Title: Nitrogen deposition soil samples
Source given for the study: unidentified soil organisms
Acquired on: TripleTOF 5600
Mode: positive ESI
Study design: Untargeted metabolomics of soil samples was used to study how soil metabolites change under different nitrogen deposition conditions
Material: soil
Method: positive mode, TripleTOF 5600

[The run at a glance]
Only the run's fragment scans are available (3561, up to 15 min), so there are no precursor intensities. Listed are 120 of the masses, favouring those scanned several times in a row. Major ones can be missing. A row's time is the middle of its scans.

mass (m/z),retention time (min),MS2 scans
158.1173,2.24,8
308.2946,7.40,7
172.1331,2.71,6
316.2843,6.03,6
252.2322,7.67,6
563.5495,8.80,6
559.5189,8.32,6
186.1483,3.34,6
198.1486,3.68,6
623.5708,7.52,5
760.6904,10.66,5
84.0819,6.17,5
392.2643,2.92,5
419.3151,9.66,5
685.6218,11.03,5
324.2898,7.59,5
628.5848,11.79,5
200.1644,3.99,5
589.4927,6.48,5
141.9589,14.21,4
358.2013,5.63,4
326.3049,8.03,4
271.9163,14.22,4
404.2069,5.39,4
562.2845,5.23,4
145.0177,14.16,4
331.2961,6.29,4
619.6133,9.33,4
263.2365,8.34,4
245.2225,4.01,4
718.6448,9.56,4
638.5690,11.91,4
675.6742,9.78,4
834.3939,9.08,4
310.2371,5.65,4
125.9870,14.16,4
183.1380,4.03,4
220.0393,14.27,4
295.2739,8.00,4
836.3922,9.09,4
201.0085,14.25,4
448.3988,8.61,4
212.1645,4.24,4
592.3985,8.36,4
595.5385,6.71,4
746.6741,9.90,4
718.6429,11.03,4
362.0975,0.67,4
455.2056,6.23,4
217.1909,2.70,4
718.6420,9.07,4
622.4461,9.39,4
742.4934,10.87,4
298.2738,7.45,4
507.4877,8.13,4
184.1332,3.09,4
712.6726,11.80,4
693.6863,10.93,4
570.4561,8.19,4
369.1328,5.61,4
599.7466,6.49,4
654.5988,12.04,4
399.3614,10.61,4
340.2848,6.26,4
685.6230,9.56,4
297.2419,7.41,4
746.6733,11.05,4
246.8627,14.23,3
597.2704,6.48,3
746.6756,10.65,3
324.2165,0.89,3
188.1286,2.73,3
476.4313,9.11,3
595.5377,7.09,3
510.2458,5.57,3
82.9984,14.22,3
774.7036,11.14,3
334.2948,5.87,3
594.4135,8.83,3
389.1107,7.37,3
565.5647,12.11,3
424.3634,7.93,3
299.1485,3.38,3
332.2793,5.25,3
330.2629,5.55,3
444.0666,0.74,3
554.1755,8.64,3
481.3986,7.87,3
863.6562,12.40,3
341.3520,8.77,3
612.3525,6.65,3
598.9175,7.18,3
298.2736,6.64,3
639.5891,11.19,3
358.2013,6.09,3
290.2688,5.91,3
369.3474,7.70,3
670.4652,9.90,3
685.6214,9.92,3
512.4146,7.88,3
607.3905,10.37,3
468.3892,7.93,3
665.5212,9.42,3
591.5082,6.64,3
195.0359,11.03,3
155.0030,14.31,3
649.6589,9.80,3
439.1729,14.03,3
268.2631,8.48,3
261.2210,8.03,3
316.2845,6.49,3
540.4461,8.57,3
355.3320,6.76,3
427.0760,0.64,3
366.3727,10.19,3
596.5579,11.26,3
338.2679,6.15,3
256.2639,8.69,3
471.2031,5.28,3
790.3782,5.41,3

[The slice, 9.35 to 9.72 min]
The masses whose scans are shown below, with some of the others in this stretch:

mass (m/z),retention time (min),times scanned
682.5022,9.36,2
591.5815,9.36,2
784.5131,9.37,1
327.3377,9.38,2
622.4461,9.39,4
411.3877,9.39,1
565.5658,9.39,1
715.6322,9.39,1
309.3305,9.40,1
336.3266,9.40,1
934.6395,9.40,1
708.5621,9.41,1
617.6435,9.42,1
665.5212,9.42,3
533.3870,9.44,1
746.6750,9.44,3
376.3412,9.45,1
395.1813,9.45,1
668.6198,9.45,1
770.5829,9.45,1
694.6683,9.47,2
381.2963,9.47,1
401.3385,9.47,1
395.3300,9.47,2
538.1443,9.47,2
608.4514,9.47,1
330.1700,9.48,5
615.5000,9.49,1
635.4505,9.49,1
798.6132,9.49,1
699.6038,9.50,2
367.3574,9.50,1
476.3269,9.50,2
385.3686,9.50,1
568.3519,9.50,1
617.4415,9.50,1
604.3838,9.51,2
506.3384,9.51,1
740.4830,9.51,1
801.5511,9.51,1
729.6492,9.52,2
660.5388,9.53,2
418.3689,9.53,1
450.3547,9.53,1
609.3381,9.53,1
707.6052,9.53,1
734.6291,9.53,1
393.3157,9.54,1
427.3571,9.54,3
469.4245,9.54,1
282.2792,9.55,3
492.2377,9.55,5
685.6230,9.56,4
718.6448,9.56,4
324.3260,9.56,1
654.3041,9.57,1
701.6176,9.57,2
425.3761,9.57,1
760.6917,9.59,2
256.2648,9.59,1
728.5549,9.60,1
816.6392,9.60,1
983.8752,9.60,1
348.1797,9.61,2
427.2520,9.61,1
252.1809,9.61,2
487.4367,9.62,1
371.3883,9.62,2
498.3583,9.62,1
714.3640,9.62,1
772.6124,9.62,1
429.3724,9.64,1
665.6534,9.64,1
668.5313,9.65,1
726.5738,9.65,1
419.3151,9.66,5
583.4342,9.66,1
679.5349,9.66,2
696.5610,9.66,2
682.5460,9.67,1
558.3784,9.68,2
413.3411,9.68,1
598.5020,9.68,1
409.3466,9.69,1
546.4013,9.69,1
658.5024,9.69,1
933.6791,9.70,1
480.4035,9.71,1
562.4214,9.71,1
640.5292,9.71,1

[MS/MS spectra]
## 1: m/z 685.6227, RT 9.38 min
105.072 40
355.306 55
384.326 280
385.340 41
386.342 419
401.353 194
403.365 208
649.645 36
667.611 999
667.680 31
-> C44H81N2O3+; most likely C44H80N2O3 as [M+H]+. No structure assigned. Estimated probability 0.86. Class: Fatty Acyls.
Structure candidates for C44H80N2O3 [M+H]+, most likely first: 0.23 CCCCCCCCCCCCCCCCCC(=O)NCc1cccc(CNC(=O)CCCCCCCCCCC(O)CCCCCC)c1 | 0.03 CCCCCCCCCCCCCCCCCC(=O)NCc1cccc(CNC(=O)CCCCCCCCCCCCCCCCCO)c1 (in silico) | 0.74 not listed
Assigned peaks: 384.326: C26H42NO+ | 385.340: C22H45N2O3+ | 386.342: C26H44NO+ | 401.353: C26H45N2O+ | 403.365: C26H47N2O+ | 667.611: C44H79N2O2+ (H2O lost)

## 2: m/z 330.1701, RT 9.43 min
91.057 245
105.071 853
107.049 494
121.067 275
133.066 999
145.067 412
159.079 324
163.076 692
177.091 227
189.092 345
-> Tentatively c1cc(OCC2CO2)ccc1Cc1ccc(OCC2CO2)cc1 or a related isomer (C19H20O4, [M+NH4]+). Estimated probability 0.56. Class: Benzene and substituted derivatives.
Structure candidates for C19H20O4 [M+NH4]+, most likely first: 0.30 c1cc(OCC2CO2)ccc1Cc1ccc(OCC2CO2)cc1 | 0.12 c1ccc(OCC2CO2)c(Cc2ccccc2OCC2CO2)c1 | 0.07 c1ccc(OCC2CO2)c(Cc2ccc(OCC3CO3)cc2)c1 | 0.51 not listed
Assigned peaks: 105.071: C8H9+ | 107.049: C7H7O+ | 133.066: C9H9O+ | 163.076: C10H11O2+ | 177.091: C11H13O2+ | 189.092: C12H13O2+

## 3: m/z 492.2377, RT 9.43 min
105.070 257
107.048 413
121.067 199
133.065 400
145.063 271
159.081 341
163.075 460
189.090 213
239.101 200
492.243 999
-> C29H34NO6+; most likely C29H30O6 as [M+NH4]+. No structure assigned. Estimated probability 0.94.
Structure candidates for C29H30O6 [M+NH4]+, most likely first: 0.09 c1ccc(OCC2CO2)c(Cc2cccc(Cc3ccccc3OCC3CO3)c2OCC2CO2)c1 | 0.06 CC(c1ccc(OCC2CO2)cc1)(c1ccc(OCC2CO2)cc1)c1ccc(OCC2CO2)cc1 | 0.04 c1cc(OCC2CO2)ccc1Cc1ccc(Cc2ccc(OCC3CO3)cc2)c(OCC2CO2)c1 | 0.81 not listed
Assigned peaks: 105.070: C8H9+ | 107.048: C7H7O+ | 133.065: C9H9O+ | 159.081: C11H11O+ | 163.075: C10H11O2+ | 189.090: C12H13O2+ | 492.243: C29H34NO6+ precursor

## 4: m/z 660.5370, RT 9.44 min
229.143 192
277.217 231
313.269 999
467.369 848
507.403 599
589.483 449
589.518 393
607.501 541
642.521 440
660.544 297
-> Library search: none. No formula scored well.

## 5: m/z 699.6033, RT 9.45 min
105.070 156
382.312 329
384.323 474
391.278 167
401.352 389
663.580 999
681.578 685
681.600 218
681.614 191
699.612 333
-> Ion formula probably C44H79N2O4+. Estimated probability 0.60.
Structure candidates for C44H78N2O4 [M+H]+, most likely first: 0.20 CCCCCCCCC=CCCCCCCCC(=O)NCCNC(=O)CCC(C)C1CCC2C3C(O)CC4CC(O)CCC4(C)C3CCC12C | 0.80 not listed
Assigned peaks: 105.070: C8H9+ | 382.312: C26H40NO+ | 401.352: C26H45N2O+ | 663.580: C44H75N2O2+ (2 H2O lost) | 681.600: C44H77N2O3+ (H2O lost)

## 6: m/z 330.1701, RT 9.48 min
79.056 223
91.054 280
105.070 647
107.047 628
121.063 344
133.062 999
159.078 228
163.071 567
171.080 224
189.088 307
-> Ion formula C19H24NO4+; adduct and structure open. Much of the strong signal is not assigned to this ion.

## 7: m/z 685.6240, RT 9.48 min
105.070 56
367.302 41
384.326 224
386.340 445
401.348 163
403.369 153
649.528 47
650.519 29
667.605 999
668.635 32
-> Ion formula C44H81N2O3+; adduct and structure open. This scan alone may not settle the call.

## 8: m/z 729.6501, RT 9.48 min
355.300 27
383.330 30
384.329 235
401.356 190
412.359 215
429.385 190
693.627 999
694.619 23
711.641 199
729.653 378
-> C46H85N2O4+; most likely C46H84N2O4 as [M+H]+. No structure assigned. Estimated probability 0.72.
Assigned peaks: 384.329: C26H42NO+ | 401.356: C26H45N2O+ | 412.359: C28H46NO+ | 429.385: C28H49N2O+ | 693.627: C46H81N2O2+ (2 H2O lost) | 711.641: C46H83N2O3+ (H2O lost) | 729.653: C46H85N2O4+ precursor

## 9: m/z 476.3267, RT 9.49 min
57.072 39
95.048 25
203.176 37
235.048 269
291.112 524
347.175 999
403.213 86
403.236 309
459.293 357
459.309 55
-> Tentatively bis(2,4-ditert-butylphenyl) hydrogen phosphite, CC(C)(C)c1ccc(OP(O)Oc2ccc(C(C)(C)C)cc2C(C)(C)C)c(C(C)(C)C)c1 (C28H43O3P, [M+NH4]+). Estimated probability 0.56. Class: Benzene and substituted derivatives.
Structure candidates for C28H43O3P [M+NH4]+, most likely first: 0.56 bis(2,4-ditert-butylphenyl) hydrogen phosphite, CC(C)(C)c1ccc(OP(O)Oc2ccc(C(C)(C)C)cc2C(C)(C)C)c(C(C)(C)C)c1 | 0.44 not listed
Assigned peaks: 291.112: C16H20O3P+ | 347.175: C20H28O3P+ | 403.236: C24H36O3P+ (C4H11N lost)

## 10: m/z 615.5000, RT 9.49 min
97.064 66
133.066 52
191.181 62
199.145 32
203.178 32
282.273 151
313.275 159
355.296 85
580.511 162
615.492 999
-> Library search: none. No formula scored well.

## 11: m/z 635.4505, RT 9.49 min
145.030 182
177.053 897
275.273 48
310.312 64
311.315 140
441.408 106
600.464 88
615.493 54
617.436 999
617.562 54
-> Tentatively COc1cc(C=CC(=O)OCCCCCCCCCCCCCCCCCCCCCCCC(=O)OCC(O)CO)ccc1O or a related isomer (C37H62O8, [M+H]+). Estimated probability 0.51. Class: Cinnamic acids and derivatives.
Structure candidates for C37H62O8 [M+H]+, most likely first: 0.36 COc1cc(C=CC(=O)OCCCCCCCCCCCCCCCCCCCCCCCC(=O)OCC(O)CO)ccc1O | 0.04 COc1cc(C=CC(=O)OCC(O)COC(=O)CCCCCCCCCCCCCCCCCCCCCCCO)ccc1O (in silico) | 0.60 not listed
Assigned peaks: 145.030: C9H5O2+ | 177.053: C10H9O3+ | 275.273: C20H35+ | 441.408: C31H53O+ | 617.436: C37H61O7+ (H2O lost)

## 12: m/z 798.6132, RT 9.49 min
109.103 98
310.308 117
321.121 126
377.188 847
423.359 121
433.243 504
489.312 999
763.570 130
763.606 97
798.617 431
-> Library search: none. No formula scored well. Losses from the precursor: H2O + NH3 to 763.570. Small ions: 109.103 C8H13+.

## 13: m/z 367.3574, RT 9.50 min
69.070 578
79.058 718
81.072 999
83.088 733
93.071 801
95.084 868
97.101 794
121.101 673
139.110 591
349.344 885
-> A weak lead: FA 24:1, C24H46O2, [M+H]+. Estimated probability 0.55.
Assigned peaks: 69.070: C5H9+ | 81.072: C6H9+ | 93.071: C7H9+ | 95.084: C7H11+ | 97.101: C7H13+ | 121.101: C9H13+ | 349.344: C24H45O+ (H2O lost)

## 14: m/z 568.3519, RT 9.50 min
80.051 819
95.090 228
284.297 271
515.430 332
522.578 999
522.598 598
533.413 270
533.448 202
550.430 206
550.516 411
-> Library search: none. No formula scored well. Small ions: 80.051 C5H6N+.

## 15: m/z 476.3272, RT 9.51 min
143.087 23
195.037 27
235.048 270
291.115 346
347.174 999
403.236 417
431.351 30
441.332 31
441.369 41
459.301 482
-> Tentatively bis(2,4-ditert-butylphenyl) hydrogen phosphite, CC(C)(C)c1ccc(OP(O)Oc2ccc(C(C)(C)C)cc2C(C)(C)C)c(C(C)(C)C)c1 (C28H43O3P, [M+NH4]+). Estimated probability 0.56. Class: Benzene and substituted derivatives.
Structure candidates for C28H43O3P [M+NH4]+, most likely first: 0.56 bis(2,4-ditert-butylphenyl) hydrogen phosphite, CC(C)(C)c1ccc(OP(O)Oc2ccc(C(C)(C)C)cc2C(C)(C)C)c(C(C)(C)C)c1 | 0.44 not listed
Assigned peaks: 291.115: C16H20O3P+ | 347.174: C20H28O3P+ | 403.236: C24H36O3P+ (C4H11N lost) | 459.301: C28H44O3P+ (NH3 lost)

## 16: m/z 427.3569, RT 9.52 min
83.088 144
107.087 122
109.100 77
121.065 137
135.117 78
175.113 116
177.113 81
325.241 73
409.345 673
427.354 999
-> Ion formula probably C29H47O2+. Estimated probability 0.88.
Structure candidates for C29H46O2 [M+H]+, most likely first: 0.14 C=C(C)C(CC)CCC(C)C1CCC2C3C(=O)C=C4CC(O)CCC4(C)C3CCC12C | 0.07 zymosterol intermediate 1c, CC(=O)C1C(O)CCC2(C)C3=C(CCC12)C1CCC(C(C)CCC=C(C)C)C1(C)CC3 | 0.06 CC1(C)CCC2(C)CCC3C(=CC(=O)C4C3(C)CCC3C(C)(C)C(O)CCC34C)C2C1 | 0.73 not listed
Assigned peaks: 109.100: C8H13+ | 121.065: C8H9O+ | 135.117: C10H15+ | 175.113: C12H15O+ | 409.345: C29H45O+ (H2O lost) | 427.354: C29H47O2+ precursor

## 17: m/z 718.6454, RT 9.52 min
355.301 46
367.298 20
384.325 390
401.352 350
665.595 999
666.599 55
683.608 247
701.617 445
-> C44H84N3O4+; most likely C44H80N2O4 as [M+NH4]+. No structure assigned. Estimated probability 0.72.
Assigned peaks: 355.301: C25H39O+ | 401.352: C26H45N2O+ | 665.595: C44H77N2O2+ (2 H2O + NH3 lost) | 683.608: C44H79N2O3+ (H2O + NH3 lost) | 701.617: C44H81N2O4+ (NH3 lost)

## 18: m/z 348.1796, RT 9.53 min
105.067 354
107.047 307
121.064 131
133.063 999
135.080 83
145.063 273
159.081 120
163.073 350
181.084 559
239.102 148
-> Ion formula C19H26NO5+; adduct and structure open. This scan alone may not settle the call. Much of the strong signal is not assigned to this ion.

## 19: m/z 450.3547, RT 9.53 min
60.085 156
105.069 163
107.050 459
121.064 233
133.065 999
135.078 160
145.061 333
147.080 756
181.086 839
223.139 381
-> Ion formula probably C27H48NO4+. Estimated probability 0.53.
Assigned peaks: 105.069: C8H9+ | 107.050: C7H7O+ | 121.064: C8H9O+ | 133.065: C9H9O+ | 147.080: C10H11O+ | 181.086: C10H13O3+

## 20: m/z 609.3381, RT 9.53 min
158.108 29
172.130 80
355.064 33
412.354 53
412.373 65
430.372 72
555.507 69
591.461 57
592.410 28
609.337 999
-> Ion formula C34H50NaO8+; adduct and structure open. This ion alone may not settle the call.

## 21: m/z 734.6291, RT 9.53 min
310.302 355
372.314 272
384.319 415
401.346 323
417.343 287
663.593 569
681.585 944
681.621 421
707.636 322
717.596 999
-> Ion formula probably C45H84NO6+. Estimated probability 0.58.
Assigned peaks: 372.314: C21H42NO4+ | 663.593: C42H79O5+ (C3H5NO lost) | 681.585: C45H77O4+ (2 H2O + NH3 lost) | 717.596: C45H81O6+ (NH3 lost)

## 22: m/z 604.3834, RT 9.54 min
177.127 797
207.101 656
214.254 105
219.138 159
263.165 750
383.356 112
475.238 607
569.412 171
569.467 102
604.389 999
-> [M+NH4]+ of C34H50O8: Cc1cc(CCC(=O)OCCOCCOCCOC(=O)CCc2cc(C)c(O)c(C(C)(C)C)c2)cc(C(C)(C)C)c1O, or an isomer much like it. Estimated probability 0.93. Class: Benzene and substituted derivatives.
Structure candidates for C34H50O8 [M+NH4]+, most likely first: 0.39 Cc1cc(CCC(=O)OCCOCCOCCOC(=O)CCc2cc(C)c(O)c(C(C)(C)C)c2)cc(C(C)(C)C)c1O | 0.05 Cc1cc(O)c(C(C)(C)C)cc1CCC(=O)OCCOCCOCCOC(=O)CCc1cc(C(C)(C)C)c(O)cc1C | 0.56 not listed
Assigned peaks: 177.127: C12H17O+ | 207.101: C12H15O3+ | 214.254: C14H32N+ | 219.138: C14H19O2+ | 263.165: C16H23O3+ | 604.389: C34H54NO8+ precursor

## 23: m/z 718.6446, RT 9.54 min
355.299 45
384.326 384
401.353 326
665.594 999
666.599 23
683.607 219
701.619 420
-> C44H84N3O4+; most likely C44H80N2O4 as [M+NH4]+. No structure assigned. Estimated probability 0.72.
Assigned peaks: 401.353: C26H45N2O+ | 665.594: C44H77N2O2+ (2 H2O + NH3 lost) | 683.607: C44H79N2O3+ (H2O + NH3 lost) | 701.619: C44H81N2O4+ (NH3 lost)

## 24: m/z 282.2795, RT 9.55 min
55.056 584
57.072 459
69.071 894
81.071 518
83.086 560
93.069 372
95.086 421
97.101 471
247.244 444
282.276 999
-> A weak lead: FA 18:1 amide, C18H35NO, [M+H]+. Estimated probability 0.53.
Assigned peaks: 55.056: C4H7+ | 69.071: C5H9+ | 81.071: C6H9+ | 83.086: C6H11+ | 93.069: C7H9+ | 95.086: C7H11+ | 97.101: C7H13+ | 247.244: C18H31+ (H2O + NH3 lost) | 282.276: C18H36NO+ precursor

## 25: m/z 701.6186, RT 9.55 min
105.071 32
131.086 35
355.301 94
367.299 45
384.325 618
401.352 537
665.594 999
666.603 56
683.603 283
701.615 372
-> Tentatively CCCCCCC(O)CCCCCCCCCCC(=O)NCc1cccc(CNC(=O)CCCCCCCCCCC(O)CCCCCC)c1 or a related isomer (C44H80N2O4, [M+H]+). Estimated probability 0.55. Class: Fatty Acyls.
Assigned peaks: 355.301: C25H39O+ | 384.325: C26H42NO+ | 401.352: C26H45N2O+ | 665.594: C44H77N2O2+ (2 H2O lost) | 683.603: C44H79N2O3+ (H2O lost) | 701.615: C44H81N2O4+ precursor

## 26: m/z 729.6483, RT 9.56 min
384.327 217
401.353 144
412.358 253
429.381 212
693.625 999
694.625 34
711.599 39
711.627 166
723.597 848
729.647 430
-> Ion formula probably C46H85N2O4+. Estimated probability 0.75.
Assigned peaks: 384.327: C26H42NO+ | 401.353: C26H45N2O+ | 412.358: C28H46NO+ | 693.625: C46H81N2O2+ (2 H2O lost) | 729.647: C46H85N2O4+ precursor

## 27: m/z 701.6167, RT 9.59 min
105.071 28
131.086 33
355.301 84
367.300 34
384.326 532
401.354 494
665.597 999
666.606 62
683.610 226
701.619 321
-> Tentatively CCCCCCC(O)CCCCCCCCCCC(=O)NCc1cccc(CNC(=O)CCCCCCCCCCC(O)CCCCCC)c1 or a related isomer (C44H80N2O4, [M+H]+). Estimated probability 0.55.
Assigned peaks: 355.301: C25H39O+ | 384.326: C26H42NO+ | 401.354: C26H45N2O+ | 665.597: C44H77N2O2+ (2 H2O lost) | 683.610: C44H79N2O3+ (H2O lost) | 701.619: C44H81N2O4+ precursor

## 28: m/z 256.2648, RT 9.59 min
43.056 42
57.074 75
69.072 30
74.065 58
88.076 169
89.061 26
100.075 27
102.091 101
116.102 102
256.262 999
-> Ion formula C16H34NO+; adduct and structure open. This scan alone may not settle the call.

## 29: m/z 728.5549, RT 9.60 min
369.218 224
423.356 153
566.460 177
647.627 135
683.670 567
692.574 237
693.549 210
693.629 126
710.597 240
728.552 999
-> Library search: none. No formula scored well. Losses from the precursor: HCl to 692.574.

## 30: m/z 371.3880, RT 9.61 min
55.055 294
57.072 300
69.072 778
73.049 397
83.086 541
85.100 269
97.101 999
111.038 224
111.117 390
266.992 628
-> C24H51O2+; most likely C24H50O2 as [M+H]+. No structure assigned. Estimated probability 0.95. Class: Fatty Acyls.
Structure candidates for C24H50O2 [M+H]+, most likely first: 0.09 1,24-Tetracosanediol, OCCCCCCCCCCCCCCCCCCCCCCCCO | 0.03 tetracosane-1,14-diol, CCCCCCCCCCC(O)CCCCCCCCCCCCCO | 0.88 not listed
Assigned peaks: 55.055: C4H7+ | 57.072: C4H9+ | 83.086: C6H11+ | 85.100: C6H13+ | 97.101: C7H13+ | 111.117: C8H15+

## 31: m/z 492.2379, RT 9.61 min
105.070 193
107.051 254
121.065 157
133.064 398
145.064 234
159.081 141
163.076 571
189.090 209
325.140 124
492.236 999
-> C29H34NO6+; most likely C29H30O6 as [M+NH4]+. No structure assigned. Estimated probability 0.94.
Structure candidates for C29H30O6 [M+NH4]+, most likely first: 0.09 c1ccc(OCC2CO2)c(Cc2cccc(Cc3ccccc3OCC3CO3)c2OCC2CO2)c1 | 0.06 CC(c1ccc(OCC2CO2)cc1)(c1ccc(OCC2CO2)cc1)c1ccc(OCC2CO2)cc1 | 0.04 c1cc(OCC2CO2)ccc1Cc1ccc(Cc2ccc(OCC3CO3)cc2)c(OCC2CO2)c1 | 0.81 not listed
Assigned peaks: 105.070: C8H9+ | 107.051: C7H7O+ | 121.065: C8H9O+ | 133.064: C9H9O+ | 145.064: C10H9O+ | 159.081: C11H11O+ | 163.076: C10H11O2+ | 189.090: C12H13O2+ | 325.140: C20H21O4+ | 492.236: C29H34NO6+ precursor

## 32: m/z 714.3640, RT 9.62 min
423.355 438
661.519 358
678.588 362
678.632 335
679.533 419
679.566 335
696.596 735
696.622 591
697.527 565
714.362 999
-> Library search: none. No formula scored well.

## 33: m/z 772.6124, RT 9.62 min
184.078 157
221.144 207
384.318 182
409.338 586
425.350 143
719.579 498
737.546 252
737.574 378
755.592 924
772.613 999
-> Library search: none. No formula scored well. Losses from the precursor: H2O + NH3 to 737.574.

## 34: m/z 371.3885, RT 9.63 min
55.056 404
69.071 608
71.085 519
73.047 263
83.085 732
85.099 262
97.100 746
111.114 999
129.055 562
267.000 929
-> Ion formula C24H51O2+; adduct and structure open. This scan alone may not settle the call. Much of the strong signal is not assigned to this ion.

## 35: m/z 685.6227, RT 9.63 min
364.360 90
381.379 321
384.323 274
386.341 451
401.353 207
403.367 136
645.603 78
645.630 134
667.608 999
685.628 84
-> C44H81N2O3+; most likely C44H80N2O3 as [M+H]+. No structure assigned. Estimated probability 0.85. Class: Fatty Acyls.
Structure candidates for C44H80N2O3 [M+H]+, most likely first: 0.22 CCCCCCCCCCCCCCCCCC(=O)NCc1cccc(CNC(=O)CCCCCCCCCCC(O)CCCCCC)c1 | 0.03 CCCCCCCCCCCCCCCCCC(=O)NCc1cccc(CNC(=O)CCCCCCCCCCCCCCCCCO)c1 (in silico) | 0.75 not listed
Assigned peaks: 364.360: C24H46NO+ | 384.323: C26H42NO+ | 386.341: C26H44NO+ | 401.353: C26H45N2O+ | 403.367: C26H47N2O+ | 667.608: C44H79N2O2+ (H2O lost) | 685.628: C44H81N2O3+ precursor

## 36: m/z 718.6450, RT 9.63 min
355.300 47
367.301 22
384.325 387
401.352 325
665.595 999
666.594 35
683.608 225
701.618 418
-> C44H84N3O4+; most likely C44H80N2O4 as [M+NH4]+. No structure assigned. Estimated probability 0.72.
Assigned peaks: 355.300: C25H39O+ | 401.352: C26H45N2O+ | 665.595: C44H77N2O2+ (2 H2O + NH3 lost) | 683.608: C44H79N2O3+ (H2O + NH3 lost) | 701.618: C44H81N2O4+ (NH3 lost)

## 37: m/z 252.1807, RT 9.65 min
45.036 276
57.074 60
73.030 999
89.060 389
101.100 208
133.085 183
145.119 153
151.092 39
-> Tentatively 2-[2-(2-butoxyethoxy)ethoxy]ethyl formate, CCCCOCCOCCOCCOC=O (C11H22O5, [M+NH4]+). Estimated probability 0.52. Class: Carboxylic acids and derivatives.
Structure candidates for C11H22O5 [M+NH4]+, most likely first: 0.52 2-[2-(2-butoxyethoxy)ethoxy]ethyl formate, CCCCOCCOCCOCCOC=O | 0.48 not listed
Assigned peaks: 73.030: C3H5O2+ | 89.060: C4H9O2+ | 133.085: C6H13O3+

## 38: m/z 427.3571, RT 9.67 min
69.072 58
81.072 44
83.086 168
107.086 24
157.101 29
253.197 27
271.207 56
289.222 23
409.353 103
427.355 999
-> C29H47O2+; most likely C29H46O2 as [M+H]+. No structure assigned. Estimated probability 0.90. Class: Steroids and steroid derivatives.
Structure candidates for C29H46O2 [M+H]+, most likely first: 0.16 7-Oxostigmasterol, CCC(C=CC(C)C1CCC2C3C(=O)C=C4CC(O)CCC4(C)C3CCC12C)C(C)C | 0.13 6-Hydroxystigmasta-4,22-dien-3-one, CCC(C=CC(C)C1CCC2C3CC(O)C4=CC(=O)CCC4(C)C3CCC12C)C(C)C | 0.10 CCC(C=CC(C)C1CCC2C3CC(=O)C4CC5OC5CC4(C)C3CCC12C)C(C)C | 0.61 not listed
Assigned peaks: 83.086: C6H11+ | 107.086: C8H11+ | 157.101: C12H13+ | 253.197: C19H25+ | 271.207: C19H27O+ | 427.355: C29H47O2+ precursor

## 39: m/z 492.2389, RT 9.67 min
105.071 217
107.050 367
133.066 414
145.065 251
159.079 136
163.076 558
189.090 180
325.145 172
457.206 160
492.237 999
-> C29H34NO6+; most likely C29H30O6 as [M+NH4]+. No structure assigned. Estimated probability 0.94.
Structure candidates for C29H30O6 [M+NH4]+, most likely first: 0.09 c1ccc(OCC2CO2)c(Cc2cccc(Cc3ccccc3OCC3CO3)c2OCC2CO2)c1 | 0.06 CC(c1ccc(OCC2CO2)cc1)(c1ccc(OCC2CO2)cc1)c1ccc(OCC2CO2)cc1 | 0.04 c1cc(OCC2CO2)ccc1Cc1ccc(Cc2ccc(OCC3CO3)cc2)c(OCC2CO2)c1 | 0.81 not listed
Assigned peaks: 105.071: C8H9+ | 107.050: C7H7O+ | 133.066: C9H9O+ | 145.065: C10H9O+ | 159.079: C11H11O+ | 163.076: C10H11O2+ | 189.090: C12H13O2+ | 325.145: C20H21O4+ | 492.237: C29H34NO6+ precursor

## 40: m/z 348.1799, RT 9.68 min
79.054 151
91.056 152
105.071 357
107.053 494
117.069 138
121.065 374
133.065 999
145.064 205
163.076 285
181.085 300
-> C19H26NO5+; most likely C19H22O5 as [M+NH4]+. No structure assigned. Estimated probability 0.74.
Structure candidates for C19H22O5 [M+NH4]+, most likely first: 0.14 OCC(O)COc1ccc(Cc2ccc(OCC3CO3)cc2)cc1 | 0.06 OCC(O)COc1ccccc1Cc1ccccc1OCC1CO1 | 0.05 OCC(O)COc1ccccc1Cc1ccc(OCC2CO2)cc1 | 0.75 not listed
Assigned peaks: 79.054: C6H7+ | 91.056: C7H7+ | 105.071: C8H9+ | 117.069: C9H9+ | 121.065: C8H9O+ | 133.065: C9H9O+ | 145.064: C10H9O+ | 163.076: C10H11O2+ | 181.085: C10H13O3+

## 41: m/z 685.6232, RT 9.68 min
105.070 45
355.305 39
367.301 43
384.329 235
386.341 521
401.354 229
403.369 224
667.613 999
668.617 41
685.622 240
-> C44H81N2O3+; most likely C44H80N2O3 as [M+H]+. No structure assigned. Estimated probability 0.88.
Structure candidates for C44H80N2O3 [M+H]+, most likely first: 0.23 CCCCCCCCCCCCCCCCCC(=O)NCc1cccc(CNC(=O)CCCCCCCCCCC(O)CCCCCC)c1 | 0.03 CCCCCCCCCCCCCCCCCC(=O)NCc1cccc(CNC(=O)CCCCCCCCCCCCCCCCCO)c1 (in silico) | 0.74 not listed
Assigned peaks: 105.070: C8H9+ | 367.301: C26H39O+ | 384.329: C26H42NO+ | 386.341: C26H44NO+ | 401.354: C26H45N2O+ | 403.369: C26H47N2O+ | 667.613: C44H79N2O2+ (H2O lost) | 685.622: C44H81N2O3+ precursor

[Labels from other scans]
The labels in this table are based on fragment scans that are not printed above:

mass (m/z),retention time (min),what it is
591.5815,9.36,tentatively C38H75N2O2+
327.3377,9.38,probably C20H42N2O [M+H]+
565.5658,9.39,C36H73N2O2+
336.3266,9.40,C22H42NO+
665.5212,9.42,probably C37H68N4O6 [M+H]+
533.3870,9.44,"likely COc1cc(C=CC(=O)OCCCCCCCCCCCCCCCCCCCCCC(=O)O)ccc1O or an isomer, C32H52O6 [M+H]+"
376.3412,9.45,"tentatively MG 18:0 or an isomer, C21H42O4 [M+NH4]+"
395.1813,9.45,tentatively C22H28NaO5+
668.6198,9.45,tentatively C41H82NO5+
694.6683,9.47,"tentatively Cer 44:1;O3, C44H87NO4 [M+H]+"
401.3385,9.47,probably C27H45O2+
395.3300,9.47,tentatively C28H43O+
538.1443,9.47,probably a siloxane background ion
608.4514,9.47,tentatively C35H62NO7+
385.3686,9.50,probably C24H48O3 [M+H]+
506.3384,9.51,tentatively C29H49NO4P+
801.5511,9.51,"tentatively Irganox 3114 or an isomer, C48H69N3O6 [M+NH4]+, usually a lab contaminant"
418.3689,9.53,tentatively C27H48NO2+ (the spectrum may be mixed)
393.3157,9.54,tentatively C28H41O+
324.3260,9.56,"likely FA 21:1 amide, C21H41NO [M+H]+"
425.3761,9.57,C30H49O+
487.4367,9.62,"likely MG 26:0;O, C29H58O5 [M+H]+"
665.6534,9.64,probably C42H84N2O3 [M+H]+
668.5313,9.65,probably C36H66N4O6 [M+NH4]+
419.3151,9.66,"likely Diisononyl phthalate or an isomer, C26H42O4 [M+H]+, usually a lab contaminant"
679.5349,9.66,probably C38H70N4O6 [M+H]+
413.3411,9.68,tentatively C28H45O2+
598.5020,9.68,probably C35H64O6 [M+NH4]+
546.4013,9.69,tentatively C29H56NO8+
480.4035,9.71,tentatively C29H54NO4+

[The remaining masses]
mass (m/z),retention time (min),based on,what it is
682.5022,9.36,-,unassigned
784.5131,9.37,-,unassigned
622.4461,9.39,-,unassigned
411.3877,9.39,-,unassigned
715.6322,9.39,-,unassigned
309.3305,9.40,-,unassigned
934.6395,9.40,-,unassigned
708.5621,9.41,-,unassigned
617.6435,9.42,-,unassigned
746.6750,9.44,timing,probably [M+NH4]+ of the molecule that gives 729.6492 (C46H84N2O4)
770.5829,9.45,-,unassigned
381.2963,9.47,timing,probably [M+Na]+ of the molecule that gives 376.3412 (tentatively MG 18:0 or an isomer)
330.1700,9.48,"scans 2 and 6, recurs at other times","tentatively c1cc(OCC2CO2)ccc1Cc1ccc(OCC2CO2)cc1 or an isomer, C19H20O4 [M+NH4]+, usually a lab contaminant (perhaps background, or a peak's tail)"
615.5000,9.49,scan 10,unassigned
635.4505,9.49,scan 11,"tentatively COc1cc(C=CC(=O)OCCCCCCCCCCCCCCCCCCCCCCCC(=O)OCC(O)CO)ccc1O or an isomer, C37H62O8 [M+H]+"
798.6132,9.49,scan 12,unassigned
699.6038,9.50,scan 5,tentatively C44H79N2O4+
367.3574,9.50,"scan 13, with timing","tentatively FA 24:1, C24H46O2 [M+H]+, though it may just be [M+H-H2O]+ of the molecule that gives 385.3686 (C24H48O3)"
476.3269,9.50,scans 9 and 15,"tentatively bis(2,4-ditert-butylphenyl) hydrogen phosphite, C28H43O3P [M+NH4]+, usually a lab contaminant"
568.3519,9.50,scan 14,unassigned
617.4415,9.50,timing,probably [M+H-H2O]+ of the molecule that gives 635.4505 (C37H62O8)
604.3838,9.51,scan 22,"Cc1cc(CCC(=O)OCCOCCOCCOC(=O)CCc2cc(C)c(O)c(C(C)(C)C)c2)cc(C(C)(C)C)c1O or an isomer, C34H50O8 [M+NH4]+, usually a lab contaminant"
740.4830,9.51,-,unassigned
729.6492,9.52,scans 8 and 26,probably C46H84N2O4 [M+H]+
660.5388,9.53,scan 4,unassigned
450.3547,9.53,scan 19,tentatively C27H48NO4+
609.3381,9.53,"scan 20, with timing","probably [M+Na]+ of the molecule that gives 604.3838 (C34H50O8), usually a lab contaminant"
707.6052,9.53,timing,probably [M+Na]+ of the molecule that gives 685.6230 (C44H80N2O3)
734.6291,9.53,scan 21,tentatively C45H84NO6+
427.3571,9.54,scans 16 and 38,probably C29H46O2 [M+H]+
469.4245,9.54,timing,probably [M+H-H2O]+ of the molecule that gives 487.4367 (likely MG 26:0;O)
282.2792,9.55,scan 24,"tentatively FA 18:1 amide, C18H35NO [M+H]+, usually a lab contaminant"
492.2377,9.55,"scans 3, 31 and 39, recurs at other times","probably C29H30O6 [M+NH4]+ (perhaps background, or a peak's tail)"
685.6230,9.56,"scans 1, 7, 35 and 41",probably C44H80N2O3 [M+H]+
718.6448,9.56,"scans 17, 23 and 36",probably C44H80N2O4 [M+NH4]+
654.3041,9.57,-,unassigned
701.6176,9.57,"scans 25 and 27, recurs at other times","tentatively CCCCCCC(O)CCCCCCCCCCC(=O)NCc1cccc(CNC(=O)CCCCCCCCCCC(O)CCCCCC)c1 or an isomer, C44H80N2O4 [M+H]+, usually a lab contaminant (perhaps background, or a peak's tail)"
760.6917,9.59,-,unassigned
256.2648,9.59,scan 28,probably C16H34NO+
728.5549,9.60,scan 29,unassigned
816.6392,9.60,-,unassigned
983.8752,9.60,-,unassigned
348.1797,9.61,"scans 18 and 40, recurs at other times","probably C19H22O5 [M+NH4]+ (perhaps background, or a peak's tail)"
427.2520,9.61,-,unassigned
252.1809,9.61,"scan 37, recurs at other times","tentatively 2-[2-(2-butoxyethoxy)ethoxy]ethyl formate, C11H22O5 [M+NH4]+, usually a lab contaminant (perhaps background, or a peak's tail)"
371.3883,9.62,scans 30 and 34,probably C24H50O2 [M+H]+
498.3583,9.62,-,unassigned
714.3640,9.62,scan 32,unassigned
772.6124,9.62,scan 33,unassigned
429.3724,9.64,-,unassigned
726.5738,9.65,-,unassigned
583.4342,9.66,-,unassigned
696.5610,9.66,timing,probably [M+NH4]+ of the molecule that gives 679.5349 (C38H70N4O6)
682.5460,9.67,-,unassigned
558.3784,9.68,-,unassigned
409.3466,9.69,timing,probably [M+K]+ of the molecule that gives 371.3883 (C24H50O2)
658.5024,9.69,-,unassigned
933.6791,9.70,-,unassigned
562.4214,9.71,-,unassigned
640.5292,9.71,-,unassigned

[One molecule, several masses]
- At 9.45 min, 2 masses probably come from one molecule, tentatively MG 18:0 or an isomer (C21H42O4): 376.3412 [M+NH4]+ and 381.2963 [M+Na]+.
- At 9.49 min, 2 masses probably come from one molecule, tentatively COc1cc(C=CC(=O)OCCCCCCCCCCCCCCCCCCCCCCCC(=O)OCC(O)CO)ccc1O or an isomer (C37H62O8): 635.4505 [M+H]+ and 617.4415 [M+H-H2O]+.
- At 9.51 min, 2 masses probably come from one molecule, Cc1cc(CCC(=O)OCCOCCOCCOC(=O)CCc2cc(C)c(O)c(C(C)(C)C)c2)cc(C(C)(C)C)c1O or an isomer (C34H50O8), usually a lab contaminant: 604.3838 [M+NH4]+ and 609.3381 [M+Na]+.
- At 9.52 min, 2 masses probably come from one molecule, C46H84N2O4: 729.6492 [M+H]+ and 746.6750 [M+NH4]+.
- At 9.56 min, 2 masses probably come from one molecule, C44H80N2O3: 685.6230 [M+H]+ and 707.6052 [M+Na]+.
- At 9.62 min, 2 masses probably come from one molecule, likely MG 26:0;O (C29H58O5): 487.4367 [M+H]+ and 469.4245 [M+H-H2O]+.
- At 9.62 min, 2 masses probably come from one molecule, C24H50O2: 371.3883 [M+H]+ and 409.3466 [M+K]+.
- At 9.66 min, 2 masses probably come from one molecule, C38H70N4O6: 679.5349 [M+H]+ and 696.5610 [M+NH4]+.